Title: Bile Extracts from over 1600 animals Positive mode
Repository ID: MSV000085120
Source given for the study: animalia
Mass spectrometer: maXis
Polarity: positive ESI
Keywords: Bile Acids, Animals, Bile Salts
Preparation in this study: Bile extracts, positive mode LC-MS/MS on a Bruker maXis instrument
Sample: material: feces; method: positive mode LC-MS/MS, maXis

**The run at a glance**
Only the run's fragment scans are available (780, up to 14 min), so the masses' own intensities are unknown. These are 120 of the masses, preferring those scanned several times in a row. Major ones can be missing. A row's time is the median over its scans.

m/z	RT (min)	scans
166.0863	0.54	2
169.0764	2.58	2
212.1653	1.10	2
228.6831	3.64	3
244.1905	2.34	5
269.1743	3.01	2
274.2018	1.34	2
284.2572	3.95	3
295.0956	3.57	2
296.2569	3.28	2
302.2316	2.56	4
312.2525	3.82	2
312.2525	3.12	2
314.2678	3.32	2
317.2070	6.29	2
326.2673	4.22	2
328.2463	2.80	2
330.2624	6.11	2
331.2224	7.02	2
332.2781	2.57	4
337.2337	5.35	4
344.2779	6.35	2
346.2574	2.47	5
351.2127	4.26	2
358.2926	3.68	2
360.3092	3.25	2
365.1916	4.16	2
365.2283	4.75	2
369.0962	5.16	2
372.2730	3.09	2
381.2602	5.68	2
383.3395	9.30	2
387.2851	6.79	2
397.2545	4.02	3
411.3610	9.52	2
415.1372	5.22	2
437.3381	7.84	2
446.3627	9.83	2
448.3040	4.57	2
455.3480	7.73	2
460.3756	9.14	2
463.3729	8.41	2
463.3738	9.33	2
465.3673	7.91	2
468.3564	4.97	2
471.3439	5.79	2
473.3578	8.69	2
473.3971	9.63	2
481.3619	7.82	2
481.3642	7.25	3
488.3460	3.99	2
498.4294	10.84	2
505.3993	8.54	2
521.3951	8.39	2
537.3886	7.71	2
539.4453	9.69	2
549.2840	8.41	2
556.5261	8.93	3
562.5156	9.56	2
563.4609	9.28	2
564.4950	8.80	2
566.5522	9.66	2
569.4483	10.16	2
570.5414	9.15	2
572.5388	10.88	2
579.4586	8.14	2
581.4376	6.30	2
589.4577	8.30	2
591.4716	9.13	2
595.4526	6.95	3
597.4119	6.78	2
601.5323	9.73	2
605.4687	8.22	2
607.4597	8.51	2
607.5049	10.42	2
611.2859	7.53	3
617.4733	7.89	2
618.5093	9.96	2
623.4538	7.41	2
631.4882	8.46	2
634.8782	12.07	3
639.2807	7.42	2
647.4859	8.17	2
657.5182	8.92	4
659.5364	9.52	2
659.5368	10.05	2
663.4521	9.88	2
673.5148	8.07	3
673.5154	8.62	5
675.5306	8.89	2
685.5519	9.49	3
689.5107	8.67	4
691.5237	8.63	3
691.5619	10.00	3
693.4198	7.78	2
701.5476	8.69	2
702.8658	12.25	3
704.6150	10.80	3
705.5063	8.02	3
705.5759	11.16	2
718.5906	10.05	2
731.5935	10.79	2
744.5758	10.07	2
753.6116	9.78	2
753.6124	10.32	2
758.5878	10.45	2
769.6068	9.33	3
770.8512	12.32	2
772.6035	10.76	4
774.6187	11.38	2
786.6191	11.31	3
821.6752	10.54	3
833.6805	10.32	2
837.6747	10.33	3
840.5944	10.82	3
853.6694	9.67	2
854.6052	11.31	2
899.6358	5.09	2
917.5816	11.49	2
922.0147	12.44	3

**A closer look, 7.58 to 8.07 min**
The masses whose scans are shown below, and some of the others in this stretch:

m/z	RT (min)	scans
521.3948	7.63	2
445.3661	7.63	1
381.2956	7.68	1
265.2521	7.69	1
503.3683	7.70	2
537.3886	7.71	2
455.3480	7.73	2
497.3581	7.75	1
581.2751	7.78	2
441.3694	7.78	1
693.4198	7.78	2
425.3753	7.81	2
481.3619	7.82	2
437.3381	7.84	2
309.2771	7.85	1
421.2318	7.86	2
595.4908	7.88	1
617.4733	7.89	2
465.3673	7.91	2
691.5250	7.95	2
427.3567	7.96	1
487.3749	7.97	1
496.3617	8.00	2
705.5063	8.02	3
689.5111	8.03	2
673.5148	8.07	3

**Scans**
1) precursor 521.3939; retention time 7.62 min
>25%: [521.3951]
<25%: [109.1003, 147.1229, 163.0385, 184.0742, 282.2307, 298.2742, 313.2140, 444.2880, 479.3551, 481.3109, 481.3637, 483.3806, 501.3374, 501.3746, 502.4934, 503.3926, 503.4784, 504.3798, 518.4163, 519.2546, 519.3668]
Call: Low-mass fragments fit 147.1229 C5H15N4O+.

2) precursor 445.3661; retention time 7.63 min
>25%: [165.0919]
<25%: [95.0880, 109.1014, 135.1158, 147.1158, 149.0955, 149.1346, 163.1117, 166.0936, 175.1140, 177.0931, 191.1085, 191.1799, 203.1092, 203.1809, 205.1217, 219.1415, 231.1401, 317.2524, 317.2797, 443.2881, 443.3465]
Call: Ion formula C29H49O3+; adduct and structure open. Likely class: Prenol lipids.
Peak formulas, by exact mass:
  109.1014 = C8H13+
  135.1158 = C10H15+
  147.1158 = C11H15+
  149.0955 = C10H13O+
  163.1117 = C11H15O+
  165.0919 = C10H13O2+
  191.1085 = C12H15O2+
  191.1799 = C14H23+
  203.1809 = C15H23+
  205.1217 = C13H17O2+
  231.1401 = C15H19O2+

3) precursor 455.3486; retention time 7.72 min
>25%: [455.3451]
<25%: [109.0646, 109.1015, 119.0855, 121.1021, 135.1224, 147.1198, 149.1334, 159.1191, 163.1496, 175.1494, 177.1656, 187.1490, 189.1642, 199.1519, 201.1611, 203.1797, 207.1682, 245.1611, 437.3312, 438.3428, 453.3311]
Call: Low-mass fragments fit 163.1496 C12H19+, 149.1334 C11H17+, 121.1021 C9H13+, 109.1015 C8H13+.

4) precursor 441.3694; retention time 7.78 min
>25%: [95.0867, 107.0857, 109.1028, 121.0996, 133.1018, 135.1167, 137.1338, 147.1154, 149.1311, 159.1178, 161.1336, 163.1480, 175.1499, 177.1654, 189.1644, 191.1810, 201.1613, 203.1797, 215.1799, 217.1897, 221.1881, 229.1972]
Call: Ion formula C30H49O2+; adduct and structure open. Likely class: Prenol lipids.
Peak formulas, by exact mass:
  95.0867 = C7H11+
  107.0857 = C8H11+
  109.1028 = C8H13+
  121.0996 = C9H13+
  133.1018 = C10H13+
  135.1167 = C10H15+
  137.1338 = C10H17+
  147.1154 = C11H15+
  149.1311 = C11H17+
  159.1178 = C12H15+
  161.1336 = C12H17+
  163.1480 = C12H19+
  175.1499 = C13H19+
  177.1654 = C13H21+
  189.1644 = C14H21+
  191.1810 = C14H23+
  203.1797 = C15H23+
  215.1799 = C16H23+
  221.1881 = C15H25O+
  229.1972 = C17H25+

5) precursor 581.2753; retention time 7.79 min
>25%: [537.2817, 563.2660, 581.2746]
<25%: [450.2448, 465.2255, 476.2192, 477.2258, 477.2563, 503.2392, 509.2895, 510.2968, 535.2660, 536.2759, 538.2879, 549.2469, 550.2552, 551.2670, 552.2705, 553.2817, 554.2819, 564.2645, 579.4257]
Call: C34H37N4O5+; most likely C34H36N4O5 as [M+H]+. No structure assigned. Likely class: Tetrapyrroles and derivatives. This scan alone may not settle the call.
Peak formulas, by exact mass:
  450.2448 = C31H32NO2+
  465.2255 = C29H29N4O2+
  477.2258 = C30H29N4O2+
  477.2563 = C32H33N2O2+
  503.2392 = C32H31N4O2+ (loss of C2H6O3)
  509.2895 = C32H37N4O2+ (loss of C2O3)
  535.2660 = C33H35N4O3+ (loss of CH2O2)
  537.2817 = C33H37N4O3+ (loss of CO2)
  549.2469 = C33H33N4O4+ (loss of CH4O)
  551.2670 = C33H35N4O4+ (loss of CH2O)
  553.2817 = C33H37N4O4+ (loss of CO)
  563.2660 = C34H35N4O4+ (loss of H2O)
  581.2746 = precursor
Chance of each structure for C34H36N4O5 [M+H]+:
  0.21 C=CC1=C(C)c2cc3nc(c4c5[nH]c(cc6[nH]c(cc1n2)C(C)C6CC)c(C)c5C(=O)OC4=O)C(CCC(=O)OC)C3C
  0.09 C=Cc1c2[nH]c(c1C)C=C1NC(=C3CC(=O)OC(=O)c4c3[nH]c(c4C)C=c3[nH]c(c(C)c3CC)=C2)C(CCC(=O)O)C1C
  0.03 C=Cc1c2[nH]c(c1C)C=C1NC(=C3c4[nH]c(c(C)c4C(=O)C3C(=O)O)C=c3[nH]c(c(C)c3CC)=C2)C(CCC(=O)O)C1C
  0.67 none of these

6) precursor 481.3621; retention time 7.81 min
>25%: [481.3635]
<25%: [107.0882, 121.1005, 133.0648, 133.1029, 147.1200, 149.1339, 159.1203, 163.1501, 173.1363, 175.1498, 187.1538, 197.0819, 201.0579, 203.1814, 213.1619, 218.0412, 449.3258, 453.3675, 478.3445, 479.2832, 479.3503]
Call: Mass differences fit CO to 453.3675. Low-mass fragments fit 149.1339 C11H17+.

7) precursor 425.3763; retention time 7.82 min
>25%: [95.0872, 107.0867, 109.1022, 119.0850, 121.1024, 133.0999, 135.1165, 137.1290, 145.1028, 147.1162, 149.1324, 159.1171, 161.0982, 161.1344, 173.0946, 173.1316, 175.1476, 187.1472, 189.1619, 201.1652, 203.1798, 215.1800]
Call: Ion formula C30H49O+; adduct and structure open.
Peak formulas, by exact mass:
  107.0867 = C8H11+
  109.1022 = C8H13+
  119.0850 = C9H11+
  121.1024 = C9H13+
  133.0999 = C10H13+
  135.1165 = C10H15+
  145.1028 = C11H13+
  147.1162 = C11H15+
  149.1324 = C11H17+
  159.1171 = C12H15+
  173.0946 = C12H13O+
  173.1316 = C13H17+
  175.1476 = C13H19+
  187.1472 = C14H19+
  189.1619 = C14H21+
  201.1652 = C15H21+
  203.1798 = C15H23+
  215.1800 = C16H23+

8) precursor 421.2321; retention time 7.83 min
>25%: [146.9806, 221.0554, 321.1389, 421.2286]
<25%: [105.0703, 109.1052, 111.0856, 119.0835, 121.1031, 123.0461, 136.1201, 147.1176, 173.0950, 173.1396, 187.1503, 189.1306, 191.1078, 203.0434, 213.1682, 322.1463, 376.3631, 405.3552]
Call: Ion formula C18H39NaO7P+; adduct and structure open.

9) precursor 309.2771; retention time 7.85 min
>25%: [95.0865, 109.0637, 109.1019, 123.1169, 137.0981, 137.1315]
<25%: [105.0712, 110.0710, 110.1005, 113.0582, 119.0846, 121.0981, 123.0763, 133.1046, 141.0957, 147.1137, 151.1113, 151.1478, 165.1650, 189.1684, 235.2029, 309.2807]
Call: Ion formula C20H37O2+; adduct and structure open.
Peak formulas, by exact mass:
  95.0865 = C7H11+
  105.0712 = C8H9+
  109.0637 = C7H9O+
  109.1019 = C8H13+
  113.0582 = C6H9O2+
  119.0846 = C9H11+
  123.1169 = C9H15+
  137.1315 = C10H17+
  151.1113 = C10H15O+
  151.1478 = C11H19+
  165.1650 = C12H21+
  235.2029 = C16H27O+ (loss of C4H10O)
  309.2807 = precursor

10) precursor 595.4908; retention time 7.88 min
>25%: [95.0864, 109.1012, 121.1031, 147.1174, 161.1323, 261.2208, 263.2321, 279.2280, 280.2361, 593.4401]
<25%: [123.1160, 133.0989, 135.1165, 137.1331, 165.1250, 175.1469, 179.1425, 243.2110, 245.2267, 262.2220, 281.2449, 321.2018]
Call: Ion formula C36H67O6+; adduct and structure open.
Peak formulas, by exact mass:
  95.0864 = C7H11+
  109.1012 = C8H13+
  123.1160 = C9H15+
  135.1165 = C10H15+
  137.1331 = C10H17+
  147.1174 = C11H15+
  161.1323 = C12H17+
  175.1469 = C13H19+
  179.1425 = C12H19O+
  243.2110 = C18H27+
  245.2267 = C18H29+
  261.2208 = C18H29O+
  281.2449 = C18H33O2+

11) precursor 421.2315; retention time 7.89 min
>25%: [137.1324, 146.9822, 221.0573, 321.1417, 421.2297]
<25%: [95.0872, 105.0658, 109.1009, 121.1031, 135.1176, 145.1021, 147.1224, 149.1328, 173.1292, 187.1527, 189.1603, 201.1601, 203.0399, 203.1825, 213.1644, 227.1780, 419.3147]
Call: [M+Na]+ of C18H39O7P; best candidate, uncertain: Tri(butoxyethyl)phosphate, CCCCOCCOP(=O)(OCCOCCCC)OCCOCCCC. Likely class: Organic phosphoric acids and derivatives.
Peak formulas, by exact mass:
  95.0872 = C7H11+
  109.1009 = C8H13+
  135.1176 = C10H15+
  137.1324 = C10H17+
  145.1021 = C11H13+
  146.9822 = C2H5NaO4P+
  149.1328 = C11H17+
  213.1644 = C16H21+
  321.1417 = C12H27NaO6P+
  421.2297 = precursor
Chance of each structure for C18H39O7P [M+Na]+:
  0.62 Tri(butoxyethyl)phosphate, CCCCOCCOP(=O)(OCCOCCCC)OCCOCCCC
  0.38 none of these

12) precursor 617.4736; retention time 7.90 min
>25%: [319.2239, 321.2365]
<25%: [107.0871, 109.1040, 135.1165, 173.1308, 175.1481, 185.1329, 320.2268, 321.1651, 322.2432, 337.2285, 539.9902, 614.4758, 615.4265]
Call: C36H66NaO6+; most likely C36H66O6 as [M+Na]+. No structure assigned.
Peak formulas, by exact mass:
  107.0871 = C8H11+
  135.1165 = C10H15+
  175.1481 = C13H19+
  185.1329 = C14H17+
  321.2365 = C18H34NaO3+

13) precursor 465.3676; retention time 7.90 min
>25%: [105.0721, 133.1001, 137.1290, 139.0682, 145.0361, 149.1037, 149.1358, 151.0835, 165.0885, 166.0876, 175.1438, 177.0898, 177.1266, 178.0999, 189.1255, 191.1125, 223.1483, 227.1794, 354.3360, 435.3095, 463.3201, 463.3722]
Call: Not annotated.

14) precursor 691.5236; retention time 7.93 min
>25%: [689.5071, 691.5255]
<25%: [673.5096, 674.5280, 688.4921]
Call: Mass differences fit H2O to 673.5096. Formula candidates: C40H71N2O7+ 0.15.

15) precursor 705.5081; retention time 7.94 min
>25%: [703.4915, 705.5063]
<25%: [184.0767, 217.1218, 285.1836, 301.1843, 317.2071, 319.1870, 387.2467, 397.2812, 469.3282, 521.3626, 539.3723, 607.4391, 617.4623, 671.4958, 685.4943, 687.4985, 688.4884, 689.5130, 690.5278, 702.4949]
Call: Mass differences fit NH3 to 688.4884, H2O to 687.4985.

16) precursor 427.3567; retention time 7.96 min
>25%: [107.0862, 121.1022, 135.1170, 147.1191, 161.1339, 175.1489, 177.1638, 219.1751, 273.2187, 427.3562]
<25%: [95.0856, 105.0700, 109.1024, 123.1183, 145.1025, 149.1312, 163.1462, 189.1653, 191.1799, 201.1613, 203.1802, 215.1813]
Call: Ion formula C29H47O2+; adduct and structure open. Likely class: Prenol lipids.
Peak formulas, by exact mass:
  95.0856 = C7H11+
  105.0700 = C8H9+
  107.0862 = C8H11+
  109.1024 = C8H13+
  121.1022 = C9H13+
  123.1183 = C9H15+
  135.1170 = C10H15+
  145.1025 = C11H13+
  149.1312 = C11H17+
  161.1339 = C12H17+
  163.1462 = C12H19+
  175.1489 = C13H19+
  177.1638 = C13H21+
  189.1653 = C14H21+
  191.1799 = C14H23+
  201.1613 = C15H21+
  203.1802 = C15H23+
  215.1813 = C16H23+
  219.1751 = C15H23O+
  273.2187 = C19H29O+
  427.3562 = precursor

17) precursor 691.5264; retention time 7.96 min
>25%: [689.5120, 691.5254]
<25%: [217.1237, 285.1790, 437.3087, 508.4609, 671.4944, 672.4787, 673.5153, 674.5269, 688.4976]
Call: Mass differences fit H2O to 673.5153. Formula candidates: C40H71N2O7+ 0.11.

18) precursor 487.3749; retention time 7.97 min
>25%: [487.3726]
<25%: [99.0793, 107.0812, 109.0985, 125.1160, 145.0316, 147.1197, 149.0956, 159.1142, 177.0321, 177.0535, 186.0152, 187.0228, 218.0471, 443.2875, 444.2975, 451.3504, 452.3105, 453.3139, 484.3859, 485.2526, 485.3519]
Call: Unknown.

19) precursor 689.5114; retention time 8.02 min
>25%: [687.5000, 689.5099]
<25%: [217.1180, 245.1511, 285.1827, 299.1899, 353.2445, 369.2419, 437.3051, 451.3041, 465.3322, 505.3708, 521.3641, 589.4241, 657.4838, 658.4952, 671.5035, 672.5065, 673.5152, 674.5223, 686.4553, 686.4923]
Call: Mass differences fit H2O to 671.5035, CH4O to 657.4838. Formula candidates: C37H73N2O7S+ 0.26.

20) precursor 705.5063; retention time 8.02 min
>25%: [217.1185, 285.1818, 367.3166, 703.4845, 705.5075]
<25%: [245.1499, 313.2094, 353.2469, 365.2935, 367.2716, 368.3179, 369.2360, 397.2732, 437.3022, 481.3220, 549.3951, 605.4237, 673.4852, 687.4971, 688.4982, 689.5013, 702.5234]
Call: Mass differences fit H2O to 687.4971, CH4O to 673.4852. Formula candidates: C40H69N2O8+ 0.14.

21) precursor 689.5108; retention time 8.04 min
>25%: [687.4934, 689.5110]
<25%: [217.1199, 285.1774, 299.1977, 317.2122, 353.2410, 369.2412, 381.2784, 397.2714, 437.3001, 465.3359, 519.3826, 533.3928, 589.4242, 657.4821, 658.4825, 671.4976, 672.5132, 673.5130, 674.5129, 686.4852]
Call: Mass differences fit H2O to 671.4976, CH4O to 657.4821. Formula candidates: C38H74O8P+ 0.82; C40H69N2O7+ 0.12. The first would be C38H73O8P as [M+H]+. Assuming C38H74O8P+: fragments: 671.4976 C38H72O7P+, 657.4821 C37H70O7P+, 589.4242 C32H62O7P+, 533.3928 C29H58O6P+, 519.3826 C28H56O6P+, 465.3359 C24H50O6P+, 437.3001 C22H46O6P+, 397.2714 C19H42O6P+, 381.2784 C19H42O5P+, 317.2122 C20H29O3+, 217.1199 C14H17O2+.

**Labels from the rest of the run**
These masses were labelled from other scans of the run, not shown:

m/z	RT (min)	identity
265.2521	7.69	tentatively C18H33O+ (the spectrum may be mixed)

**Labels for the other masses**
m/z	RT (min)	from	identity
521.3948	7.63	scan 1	unlabelled
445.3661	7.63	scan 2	C29H49O3+
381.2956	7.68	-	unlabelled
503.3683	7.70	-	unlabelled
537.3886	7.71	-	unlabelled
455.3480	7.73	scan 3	unlabelled
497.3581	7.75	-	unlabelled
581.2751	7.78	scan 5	probably C34H36N4O5 [M+H]+
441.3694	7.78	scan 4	C30H49O2+
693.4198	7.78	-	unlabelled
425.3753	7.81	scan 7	C30H49O+
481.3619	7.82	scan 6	unlabelled
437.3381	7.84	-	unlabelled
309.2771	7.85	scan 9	C20H37O2+
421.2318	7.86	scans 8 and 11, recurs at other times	tentatively Tri(butoxyethyl)phosphate, C18H39O7P [M+Na]+, usually a lab contaminant (perhaps background, or a peak's tail)
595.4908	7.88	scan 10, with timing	probably [M+H]+ of the molecule that gives 617.4733 (C36H66O6)
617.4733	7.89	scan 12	probably C36H66O6 [M+Na]+
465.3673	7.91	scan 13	unlabelled
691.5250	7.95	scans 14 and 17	unlabelled
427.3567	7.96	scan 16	C29H47O2+
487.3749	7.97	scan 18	unlabelled
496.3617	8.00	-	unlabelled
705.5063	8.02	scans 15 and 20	unlabelled
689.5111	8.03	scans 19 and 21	unlabelled
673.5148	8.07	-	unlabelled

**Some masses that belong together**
- At 7.89 min, 2 masses probably come from one molecule, C36H66O6: 617.4733 [M+Na]+ and 595.4908 [M+H]+.